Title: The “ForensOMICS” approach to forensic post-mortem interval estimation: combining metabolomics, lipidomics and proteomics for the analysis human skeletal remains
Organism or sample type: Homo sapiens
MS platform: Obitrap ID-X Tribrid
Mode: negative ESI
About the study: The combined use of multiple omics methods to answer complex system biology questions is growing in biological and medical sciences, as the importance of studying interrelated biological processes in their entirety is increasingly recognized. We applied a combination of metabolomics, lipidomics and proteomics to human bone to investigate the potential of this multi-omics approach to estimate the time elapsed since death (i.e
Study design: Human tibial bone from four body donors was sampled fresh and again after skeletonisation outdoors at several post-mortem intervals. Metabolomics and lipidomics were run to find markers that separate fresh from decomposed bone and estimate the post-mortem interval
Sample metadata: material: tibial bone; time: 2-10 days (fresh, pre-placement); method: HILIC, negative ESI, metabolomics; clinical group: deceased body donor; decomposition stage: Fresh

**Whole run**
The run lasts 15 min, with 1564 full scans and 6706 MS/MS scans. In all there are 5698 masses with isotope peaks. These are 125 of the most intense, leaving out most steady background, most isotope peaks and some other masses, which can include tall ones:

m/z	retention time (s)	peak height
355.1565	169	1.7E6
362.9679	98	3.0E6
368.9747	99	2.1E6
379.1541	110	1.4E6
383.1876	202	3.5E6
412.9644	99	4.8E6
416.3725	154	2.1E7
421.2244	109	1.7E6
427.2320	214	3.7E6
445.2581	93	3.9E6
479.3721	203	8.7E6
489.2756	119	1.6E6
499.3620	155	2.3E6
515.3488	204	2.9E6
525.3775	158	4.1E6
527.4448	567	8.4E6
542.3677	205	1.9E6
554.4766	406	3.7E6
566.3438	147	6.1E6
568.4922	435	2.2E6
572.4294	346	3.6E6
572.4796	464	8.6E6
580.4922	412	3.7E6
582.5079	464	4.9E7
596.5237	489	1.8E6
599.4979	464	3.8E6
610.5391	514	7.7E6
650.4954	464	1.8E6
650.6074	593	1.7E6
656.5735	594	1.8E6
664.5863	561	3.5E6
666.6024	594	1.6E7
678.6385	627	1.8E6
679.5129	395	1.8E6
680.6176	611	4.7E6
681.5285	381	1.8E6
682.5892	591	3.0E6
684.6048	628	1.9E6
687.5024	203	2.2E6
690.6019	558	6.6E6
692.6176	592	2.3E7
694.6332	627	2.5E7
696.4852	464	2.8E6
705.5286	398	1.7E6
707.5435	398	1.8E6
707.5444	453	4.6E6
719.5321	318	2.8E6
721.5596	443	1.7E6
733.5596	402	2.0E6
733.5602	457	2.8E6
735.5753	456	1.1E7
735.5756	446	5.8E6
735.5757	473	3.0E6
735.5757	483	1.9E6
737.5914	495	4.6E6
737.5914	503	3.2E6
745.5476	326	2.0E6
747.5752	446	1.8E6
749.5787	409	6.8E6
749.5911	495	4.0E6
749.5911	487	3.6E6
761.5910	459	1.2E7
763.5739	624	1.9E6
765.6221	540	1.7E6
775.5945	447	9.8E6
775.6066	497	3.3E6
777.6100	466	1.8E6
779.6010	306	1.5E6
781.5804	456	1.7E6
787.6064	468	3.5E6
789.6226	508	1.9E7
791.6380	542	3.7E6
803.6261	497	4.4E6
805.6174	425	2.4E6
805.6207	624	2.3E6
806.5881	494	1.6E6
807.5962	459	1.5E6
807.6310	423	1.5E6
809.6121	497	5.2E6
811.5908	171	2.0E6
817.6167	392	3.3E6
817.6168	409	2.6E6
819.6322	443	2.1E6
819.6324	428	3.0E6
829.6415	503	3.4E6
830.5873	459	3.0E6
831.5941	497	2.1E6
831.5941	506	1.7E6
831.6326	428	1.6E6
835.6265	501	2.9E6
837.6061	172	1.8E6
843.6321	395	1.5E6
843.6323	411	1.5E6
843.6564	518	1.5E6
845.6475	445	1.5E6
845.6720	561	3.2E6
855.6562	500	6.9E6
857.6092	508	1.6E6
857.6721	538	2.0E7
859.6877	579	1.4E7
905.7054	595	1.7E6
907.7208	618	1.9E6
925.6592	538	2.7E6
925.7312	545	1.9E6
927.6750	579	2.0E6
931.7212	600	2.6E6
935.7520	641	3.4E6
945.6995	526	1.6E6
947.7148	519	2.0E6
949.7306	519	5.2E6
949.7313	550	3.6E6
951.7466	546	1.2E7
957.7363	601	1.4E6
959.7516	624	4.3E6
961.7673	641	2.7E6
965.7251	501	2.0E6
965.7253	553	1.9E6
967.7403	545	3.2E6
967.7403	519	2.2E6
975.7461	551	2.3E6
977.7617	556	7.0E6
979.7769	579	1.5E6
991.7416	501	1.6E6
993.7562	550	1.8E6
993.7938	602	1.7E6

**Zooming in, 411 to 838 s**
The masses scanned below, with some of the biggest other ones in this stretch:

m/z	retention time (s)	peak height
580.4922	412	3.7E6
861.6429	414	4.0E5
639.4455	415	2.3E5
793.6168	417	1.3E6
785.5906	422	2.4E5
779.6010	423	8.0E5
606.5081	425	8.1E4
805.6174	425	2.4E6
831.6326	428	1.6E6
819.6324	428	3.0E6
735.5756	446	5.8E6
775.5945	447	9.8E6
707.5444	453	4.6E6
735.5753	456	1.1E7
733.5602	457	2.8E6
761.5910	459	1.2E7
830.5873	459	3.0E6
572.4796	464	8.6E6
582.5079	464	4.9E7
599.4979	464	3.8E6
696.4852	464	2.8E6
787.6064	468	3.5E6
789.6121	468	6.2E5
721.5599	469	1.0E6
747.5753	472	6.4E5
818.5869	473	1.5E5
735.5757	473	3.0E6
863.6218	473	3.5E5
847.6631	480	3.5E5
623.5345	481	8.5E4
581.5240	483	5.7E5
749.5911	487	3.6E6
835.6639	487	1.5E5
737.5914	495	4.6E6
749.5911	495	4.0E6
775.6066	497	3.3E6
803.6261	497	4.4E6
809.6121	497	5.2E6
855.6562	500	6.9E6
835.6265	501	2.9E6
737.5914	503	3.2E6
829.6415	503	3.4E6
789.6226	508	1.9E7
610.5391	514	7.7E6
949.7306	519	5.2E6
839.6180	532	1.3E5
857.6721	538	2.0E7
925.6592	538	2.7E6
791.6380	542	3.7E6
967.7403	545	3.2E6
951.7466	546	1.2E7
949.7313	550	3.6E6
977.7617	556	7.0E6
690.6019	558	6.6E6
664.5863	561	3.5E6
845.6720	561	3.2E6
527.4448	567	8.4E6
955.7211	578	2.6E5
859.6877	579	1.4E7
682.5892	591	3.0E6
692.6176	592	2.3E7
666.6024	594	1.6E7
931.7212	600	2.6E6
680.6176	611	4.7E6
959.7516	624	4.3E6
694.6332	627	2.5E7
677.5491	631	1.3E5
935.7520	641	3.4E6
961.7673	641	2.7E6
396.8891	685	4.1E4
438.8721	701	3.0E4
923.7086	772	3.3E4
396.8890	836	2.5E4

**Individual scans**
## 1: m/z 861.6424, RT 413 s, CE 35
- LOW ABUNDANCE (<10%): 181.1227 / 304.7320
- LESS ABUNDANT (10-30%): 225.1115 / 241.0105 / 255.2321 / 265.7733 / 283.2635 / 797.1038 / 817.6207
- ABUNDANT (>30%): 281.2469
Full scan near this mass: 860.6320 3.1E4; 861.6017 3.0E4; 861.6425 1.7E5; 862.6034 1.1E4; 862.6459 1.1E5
Ion formula probably C51H89O10-. This ion alone may not settle the call.
Peak assignments: 817.6207 C49H85O9- (loss of C2H4O) | 283.2635 C18H35O2- | 281.2469 C18H33O2- | 255.2321 C16H31O2- | 225.1115 C12H17O4- | 181.1227 C11H17O2-

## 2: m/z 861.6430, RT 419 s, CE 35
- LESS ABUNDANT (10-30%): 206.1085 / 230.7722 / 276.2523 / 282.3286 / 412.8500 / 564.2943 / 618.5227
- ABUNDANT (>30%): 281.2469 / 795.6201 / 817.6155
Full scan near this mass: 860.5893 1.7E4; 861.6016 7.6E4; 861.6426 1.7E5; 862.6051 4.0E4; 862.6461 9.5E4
Ion formula probably C51H89O10-. This ion alone may not settle the call.

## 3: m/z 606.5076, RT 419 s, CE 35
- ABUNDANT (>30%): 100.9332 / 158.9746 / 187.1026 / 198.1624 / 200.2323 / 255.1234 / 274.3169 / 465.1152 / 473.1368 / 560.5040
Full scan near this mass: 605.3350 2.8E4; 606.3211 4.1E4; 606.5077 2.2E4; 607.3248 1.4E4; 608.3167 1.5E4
Ion formula probably C37H68NO5-. Some main peaks are unassigned, so the spectrum may be mixed. The spectrum may be mixed.

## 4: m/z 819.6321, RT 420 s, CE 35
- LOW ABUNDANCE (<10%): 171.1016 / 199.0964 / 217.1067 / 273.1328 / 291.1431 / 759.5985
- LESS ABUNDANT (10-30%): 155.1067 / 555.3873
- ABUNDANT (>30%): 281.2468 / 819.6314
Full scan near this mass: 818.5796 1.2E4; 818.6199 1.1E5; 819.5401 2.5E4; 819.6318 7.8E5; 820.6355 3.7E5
Ion formula probably C49H87O9-.
Peak assignments: 819.6314 C49H87O9- (precursor) | 555.3873 C31H55O8- | 291.1431 C13H23O7- | 281.2468 C18H33O2- | 273.1328 C13H21O6- | 217.1067 C10H17O5- | 199.0964 C10H15O4- | 171.1016 C9H15O3- | 155.1067 C9H15O2-

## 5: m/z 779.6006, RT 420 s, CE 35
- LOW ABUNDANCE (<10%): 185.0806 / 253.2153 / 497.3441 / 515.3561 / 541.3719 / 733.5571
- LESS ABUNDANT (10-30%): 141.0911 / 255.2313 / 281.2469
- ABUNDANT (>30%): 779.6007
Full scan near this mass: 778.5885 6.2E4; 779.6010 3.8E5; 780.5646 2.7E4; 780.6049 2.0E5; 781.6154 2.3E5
Ion formula probably C46H83O9-.
Peak assignments: 779.6007 C46H83O9- (precursor) | 733.5571 C44H77O8- (loss of C2H6O) | 541.3719 C30H53O8- | 515.3561 C28H51O8- | 497.3441 C28H49O7- | 281.2469 C18H33O2- | 255.2313 C16H31O2- | 253.2153 C16H29O2- | 185.0806 C9H13O4- | 141.0911 C8H13O2-

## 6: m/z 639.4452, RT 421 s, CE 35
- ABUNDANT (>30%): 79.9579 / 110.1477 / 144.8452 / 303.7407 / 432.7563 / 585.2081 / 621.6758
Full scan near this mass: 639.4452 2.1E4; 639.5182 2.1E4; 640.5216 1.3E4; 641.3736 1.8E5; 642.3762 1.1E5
Ion formula probably C36H63O9-. A better scan would help confirm this. Some main peaks are unassigned, so the spectrum may be mixed.

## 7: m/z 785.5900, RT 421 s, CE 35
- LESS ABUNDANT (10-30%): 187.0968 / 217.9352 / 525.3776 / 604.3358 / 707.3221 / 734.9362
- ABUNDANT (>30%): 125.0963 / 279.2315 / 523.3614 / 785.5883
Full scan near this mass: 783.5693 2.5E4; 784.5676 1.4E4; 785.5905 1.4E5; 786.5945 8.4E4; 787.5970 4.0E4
Ion formula probably C48H81O8-.
Peak assignments: 785.5883 C48H81O8- (precursor) | 525.3776 C30H53O7- | 523.3614 C30H51O7- | 279.2315 C18H31O2- | 187.0968 C9H15O4- | 125.0963 C8H13O-

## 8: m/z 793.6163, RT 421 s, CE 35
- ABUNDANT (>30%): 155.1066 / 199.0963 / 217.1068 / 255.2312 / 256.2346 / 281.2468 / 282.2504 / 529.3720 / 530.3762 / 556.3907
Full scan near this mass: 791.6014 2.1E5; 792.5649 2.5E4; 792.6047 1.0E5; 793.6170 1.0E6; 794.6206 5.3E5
Ion formula probably C47H85O9-.
Peak assignments: 529.3720 C29H53O8- | 281.2468 C18H33O2- | 255.2312 C16H31O2- | 217.1068 C10H17O5- | 199.0963 C10H15O4- | 155.1066 C9H15O2-

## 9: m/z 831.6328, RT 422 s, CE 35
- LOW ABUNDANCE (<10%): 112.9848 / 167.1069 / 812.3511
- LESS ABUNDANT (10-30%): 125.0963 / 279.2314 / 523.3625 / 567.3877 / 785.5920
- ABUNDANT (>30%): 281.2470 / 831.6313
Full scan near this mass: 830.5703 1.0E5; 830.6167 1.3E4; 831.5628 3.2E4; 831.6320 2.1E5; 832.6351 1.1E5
Ion formula probably C50H87O9-.
Peak assignments: 831.6313 C50H87O9- (precursor) | 785.5920 C48H81O8- (loss of C2H6O) | 567.3877 C32H55O8- | 523.3625 C30H51O7- | 281.2470 C18H33O2- | 279.2314 C18H31O2- | 167.1069 C10H15O2- | 125.0963 C8H13O-

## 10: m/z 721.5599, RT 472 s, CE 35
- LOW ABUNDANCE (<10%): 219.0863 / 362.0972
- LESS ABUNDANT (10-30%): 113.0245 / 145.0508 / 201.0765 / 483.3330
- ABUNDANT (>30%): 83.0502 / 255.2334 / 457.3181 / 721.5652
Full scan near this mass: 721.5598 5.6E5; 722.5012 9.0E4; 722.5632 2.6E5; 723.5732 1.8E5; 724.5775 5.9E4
Ion formula probably C43H77O8-.
Peak assignments: 721.5652 C43H77O8- (precursor) | 483.3330 C27H47O7- | 457.3181 C25H45O7- | 255.2334 C16H31O2- | 219.0863 C9H15O6- | 201.0765 C9H13O5- | 145.0508 C6H9O4- | 113.0245 C5H5O3- | 83.0502 C5H7O-

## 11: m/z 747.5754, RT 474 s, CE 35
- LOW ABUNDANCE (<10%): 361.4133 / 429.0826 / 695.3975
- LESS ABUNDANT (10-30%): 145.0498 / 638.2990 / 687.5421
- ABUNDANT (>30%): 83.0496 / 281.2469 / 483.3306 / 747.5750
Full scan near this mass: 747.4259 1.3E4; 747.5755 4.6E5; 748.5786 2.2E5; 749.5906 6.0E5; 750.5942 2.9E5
Ion formula probably C45H79O8-.
Peak assignments: 747.5750 C45H79O8- (precursor) | 483.3306 C27H47O7- | 281.2469 C18H33O2- | 145.0498 C6H9O4- | 83.0496 C5H7O-

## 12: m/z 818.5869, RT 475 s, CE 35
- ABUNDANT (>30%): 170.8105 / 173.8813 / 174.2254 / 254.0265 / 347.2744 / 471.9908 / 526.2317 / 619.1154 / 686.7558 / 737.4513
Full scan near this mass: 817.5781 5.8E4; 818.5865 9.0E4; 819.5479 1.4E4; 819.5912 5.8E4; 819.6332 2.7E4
Composition C44H85NO10P-; not identified further. A better scan would help confirm this. Some main peaks are unassigned, so the spectrum may be mixed.

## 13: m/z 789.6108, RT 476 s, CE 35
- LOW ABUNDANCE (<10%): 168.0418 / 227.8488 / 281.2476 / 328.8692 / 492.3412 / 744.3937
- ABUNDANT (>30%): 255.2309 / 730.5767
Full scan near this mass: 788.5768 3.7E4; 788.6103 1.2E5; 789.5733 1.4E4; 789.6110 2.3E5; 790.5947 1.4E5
Likely the lipid SM 37:1;O2 (C42H85N2O6P, [M+HCOO]-). A better scan would help confirm this.
Peak assignments: 730.5767 C41H81NO7P- (loss of C2H5NO) | 492.3412 C25H51NO6P- | 255.2309 C16H31O2- | 168.0418 C4H11NO4P-

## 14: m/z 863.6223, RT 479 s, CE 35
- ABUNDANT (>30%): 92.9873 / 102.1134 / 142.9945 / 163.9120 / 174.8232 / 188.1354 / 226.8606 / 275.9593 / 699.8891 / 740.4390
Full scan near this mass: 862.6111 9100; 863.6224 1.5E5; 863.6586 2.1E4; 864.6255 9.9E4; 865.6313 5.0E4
Composition C47H89N2NaO8P-; not identified further. This ion alone may not settle the call. Some main peaks are unassigned, so the spectrum may be mixed.

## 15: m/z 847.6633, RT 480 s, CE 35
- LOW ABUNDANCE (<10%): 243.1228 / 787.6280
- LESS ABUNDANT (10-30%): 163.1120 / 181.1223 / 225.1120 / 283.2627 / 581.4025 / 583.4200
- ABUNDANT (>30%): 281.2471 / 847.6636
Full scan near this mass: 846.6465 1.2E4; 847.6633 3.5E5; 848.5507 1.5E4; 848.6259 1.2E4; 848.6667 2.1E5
Ion formula probably C51H91O9-.
Peak assignments: 847.6636 C51H91O9- (precursor) | 583.4200 C33H59O8- | 581.4025 C33H57O8- | 283.2627 C18H35O2- | 281.2471 C18H33O2- | 243.1228 C12H19O5- | 225.1120 C12H17O4- | 181.1223 C11H17O2- | 163.1120 C11H15O-

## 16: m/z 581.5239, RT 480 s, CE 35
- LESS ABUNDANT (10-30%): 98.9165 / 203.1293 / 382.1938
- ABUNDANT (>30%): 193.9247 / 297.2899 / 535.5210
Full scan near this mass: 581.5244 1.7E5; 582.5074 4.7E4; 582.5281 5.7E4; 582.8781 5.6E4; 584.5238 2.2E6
Ion formula probably C35H69N2O4-.
Peak assignments: 535.5210 C34H67N2O2- (loss of CH2O2) | 297.2899 C18H37N2O- | 203.1293 C10H19O4-

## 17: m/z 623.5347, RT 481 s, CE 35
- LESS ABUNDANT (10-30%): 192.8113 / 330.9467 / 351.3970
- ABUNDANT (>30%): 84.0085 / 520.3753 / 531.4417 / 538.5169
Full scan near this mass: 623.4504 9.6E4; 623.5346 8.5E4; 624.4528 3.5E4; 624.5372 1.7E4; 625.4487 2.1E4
Tentative formulas, best first: C37H71N2O5- 0.31. The spectrum may be mixed.

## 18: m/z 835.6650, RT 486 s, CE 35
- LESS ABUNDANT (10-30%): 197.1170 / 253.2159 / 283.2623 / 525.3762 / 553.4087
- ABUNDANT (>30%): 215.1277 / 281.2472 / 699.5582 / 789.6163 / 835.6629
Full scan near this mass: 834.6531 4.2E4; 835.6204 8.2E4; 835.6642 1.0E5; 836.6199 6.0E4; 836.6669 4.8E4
Ion formula probably C50H91O9-. The spectrum may be mixed.
Peak assignments: 835.6629 C50H91O9- (precursor) | 789.6163 C48H85O8- (loss of C2H6O) | 553.4087 C32H57O7- | 525.3762 C30H53O7- | 283.2623 C18H35O2- | 281.2472 C18H33O2- | 253.2159 C16H29O2- | 215.1277 C11H19O4- | 197.1170 C11H17O3-

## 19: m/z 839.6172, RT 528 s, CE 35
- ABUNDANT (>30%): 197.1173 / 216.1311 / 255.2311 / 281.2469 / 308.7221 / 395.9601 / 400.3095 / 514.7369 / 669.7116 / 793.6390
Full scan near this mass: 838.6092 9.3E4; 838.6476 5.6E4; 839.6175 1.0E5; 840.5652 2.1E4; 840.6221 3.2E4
Ion formula probably C45H89N2NaO8P-. This ion alone may not settle the call. Some main peaks are unassigned, so the spectrum may be mixed.

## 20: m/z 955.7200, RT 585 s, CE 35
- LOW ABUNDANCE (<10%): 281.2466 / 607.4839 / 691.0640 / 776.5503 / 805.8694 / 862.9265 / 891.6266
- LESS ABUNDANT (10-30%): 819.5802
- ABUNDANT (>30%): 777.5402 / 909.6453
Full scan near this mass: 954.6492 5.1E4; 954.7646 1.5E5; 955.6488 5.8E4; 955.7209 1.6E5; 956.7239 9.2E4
Ion formula probably C56H100NaO10-. This ion alone may not settle the call. Some main peaks are unassigned, so the spectrum may be mixed.

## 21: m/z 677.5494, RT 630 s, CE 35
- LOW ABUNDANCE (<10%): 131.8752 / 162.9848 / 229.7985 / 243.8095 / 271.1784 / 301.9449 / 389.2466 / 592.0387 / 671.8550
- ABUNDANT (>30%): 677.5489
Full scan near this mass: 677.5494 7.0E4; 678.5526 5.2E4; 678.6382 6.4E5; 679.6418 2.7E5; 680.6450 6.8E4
Reads as inorganic or metal-containing ion.

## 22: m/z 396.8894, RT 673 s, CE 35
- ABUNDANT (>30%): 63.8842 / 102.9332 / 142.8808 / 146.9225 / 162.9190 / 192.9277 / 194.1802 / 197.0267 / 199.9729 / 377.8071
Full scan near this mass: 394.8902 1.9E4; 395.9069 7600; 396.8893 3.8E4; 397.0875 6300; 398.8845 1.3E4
Reads as inorganic or metal-containing ion.

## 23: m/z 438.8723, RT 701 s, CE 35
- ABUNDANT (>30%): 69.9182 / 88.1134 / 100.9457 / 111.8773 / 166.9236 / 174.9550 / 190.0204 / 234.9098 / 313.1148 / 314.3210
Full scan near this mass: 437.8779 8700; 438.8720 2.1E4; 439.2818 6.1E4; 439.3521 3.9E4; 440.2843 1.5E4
Reads as inorganic or metal-containing ion. The spectrum may be mixed.

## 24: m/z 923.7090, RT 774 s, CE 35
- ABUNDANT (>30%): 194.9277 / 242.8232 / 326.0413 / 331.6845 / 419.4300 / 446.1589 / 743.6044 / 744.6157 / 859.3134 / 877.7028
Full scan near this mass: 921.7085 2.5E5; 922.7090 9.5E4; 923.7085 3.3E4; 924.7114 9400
Precursor loses CH2O2 to 877.7028.

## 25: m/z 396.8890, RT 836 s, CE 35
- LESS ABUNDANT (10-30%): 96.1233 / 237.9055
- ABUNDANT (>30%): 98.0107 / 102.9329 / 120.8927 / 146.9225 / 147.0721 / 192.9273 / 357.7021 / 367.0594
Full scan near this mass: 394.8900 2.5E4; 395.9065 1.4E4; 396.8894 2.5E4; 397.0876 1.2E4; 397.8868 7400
Reads as inorganic or metal-containing ion.

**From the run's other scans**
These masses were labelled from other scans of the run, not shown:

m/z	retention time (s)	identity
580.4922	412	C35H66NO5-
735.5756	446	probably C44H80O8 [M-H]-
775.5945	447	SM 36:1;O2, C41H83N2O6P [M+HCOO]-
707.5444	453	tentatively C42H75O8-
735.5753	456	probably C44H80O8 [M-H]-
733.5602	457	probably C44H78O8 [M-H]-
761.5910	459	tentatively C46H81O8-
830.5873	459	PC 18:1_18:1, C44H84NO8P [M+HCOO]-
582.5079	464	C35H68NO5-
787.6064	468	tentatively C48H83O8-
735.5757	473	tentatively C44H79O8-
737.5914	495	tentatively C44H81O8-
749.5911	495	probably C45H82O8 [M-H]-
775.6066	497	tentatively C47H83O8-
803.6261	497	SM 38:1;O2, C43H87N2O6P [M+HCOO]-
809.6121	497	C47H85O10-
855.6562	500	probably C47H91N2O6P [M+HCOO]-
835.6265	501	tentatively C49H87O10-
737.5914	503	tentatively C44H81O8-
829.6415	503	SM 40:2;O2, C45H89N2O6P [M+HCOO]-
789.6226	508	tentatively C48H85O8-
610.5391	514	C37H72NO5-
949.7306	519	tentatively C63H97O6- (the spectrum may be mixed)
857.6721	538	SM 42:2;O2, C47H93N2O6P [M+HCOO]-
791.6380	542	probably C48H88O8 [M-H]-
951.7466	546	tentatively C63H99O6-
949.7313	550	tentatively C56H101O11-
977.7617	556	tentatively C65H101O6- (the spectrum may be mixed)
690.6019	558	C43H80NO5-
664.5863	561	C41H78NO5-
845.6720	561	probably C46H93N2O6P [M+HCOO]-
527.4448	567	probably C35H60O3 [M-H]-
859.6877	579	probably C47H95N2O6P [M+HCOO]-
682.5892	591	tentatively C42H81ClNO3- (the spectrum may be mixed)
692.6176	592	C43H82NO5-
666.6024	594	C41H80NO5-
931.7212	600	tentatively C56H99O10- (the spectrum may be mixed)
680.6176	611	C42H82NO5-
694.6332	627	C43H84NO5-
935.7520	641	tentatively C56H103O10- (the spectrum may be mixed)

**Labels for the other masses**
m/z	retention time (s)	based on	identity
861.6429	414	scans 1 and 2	tentatively C51H89O10-
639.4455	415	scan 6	tentatively C36H63O9- (the spectrum may be mixed)
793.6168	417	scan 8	tentatively C47H85O9-
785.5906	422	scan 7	tentatively C48H81O8-
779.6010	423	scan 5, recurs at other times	tentatively C46H83O9- (perhaps background, or a peak's tail)
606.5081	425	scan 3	tentatively C37H68NO5- (the spectrum may be mixed)
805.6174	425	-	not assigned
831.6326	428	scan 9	tentatively C50H87O9-
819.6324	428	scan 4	tentatively C49H87O9-
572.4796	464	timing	probably [M+Cl]- of the molecule that gives 582.5079 (C34H67NO3)
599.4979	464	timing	probably [M+NO3]- of the molecule that gives 582.5079 (C34H67NO3)
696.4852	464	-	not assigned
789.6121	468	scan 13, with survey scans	probably an isotope peak of 787.6064, and not the ion that its scan alone suggests
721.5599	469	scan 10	tentatively C43H77O8-
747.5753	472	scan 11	tentatively C45H79O8-
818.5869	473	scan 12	probably C44H85NO10P- (the spectrum may be mixed)
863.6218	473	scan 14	probably C47H89N2NaO8P- (the spectrum may be mixed)
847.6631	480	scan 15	tentatively C51H91O9-
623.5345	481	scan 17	not assigned
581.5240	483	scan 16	tentatively C35H69N2O4-
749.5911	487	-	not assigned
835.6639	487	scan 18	tentatively C50H91O9- (the spectrum may be mixed)
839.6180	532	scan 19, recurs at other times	tentatively C45H89N2NaO8P- (the spectrum may be mixed) (perhaps background, or a peak's tail)
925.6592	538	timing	probably [M+HCOO+HCOONa]- of the molecule that gives 857.6721 (SM 42:2;O2)
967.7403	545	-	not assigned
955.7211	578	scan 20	tentatively C56H100NaO10- (the spectrum may be mixed)
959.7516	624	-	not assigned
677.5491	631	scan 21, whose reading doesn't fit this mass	not assigned
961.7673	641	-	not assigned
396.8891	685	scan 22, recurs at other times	probably an inorganic or metal-containing ion (perhaps background, or a peak's tail)
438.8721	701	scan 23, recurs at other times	probably an inorganic or metal-containing ion (perhaps background, or a peak's tail)
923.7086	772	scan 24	not assigned
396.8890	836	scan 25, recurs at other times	probably an inorganic or metal-containing ion (perhaps background, or a peak's tail)

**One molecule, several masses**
- At 464 s, 3 masses probably come from one molecule, C34H67NO3: 582.5079 [M+HCOO]-, 572.4796 [M+Cl]- and 599.4979 [M+NO3]-.
- At 538 s, 2 masses probably come from one molecule, SM 42:2;O2 (C47H93N2O6P): 857.6721 [M+HCOO]- and 925.6592 [M+HCOO+HCOONa]-.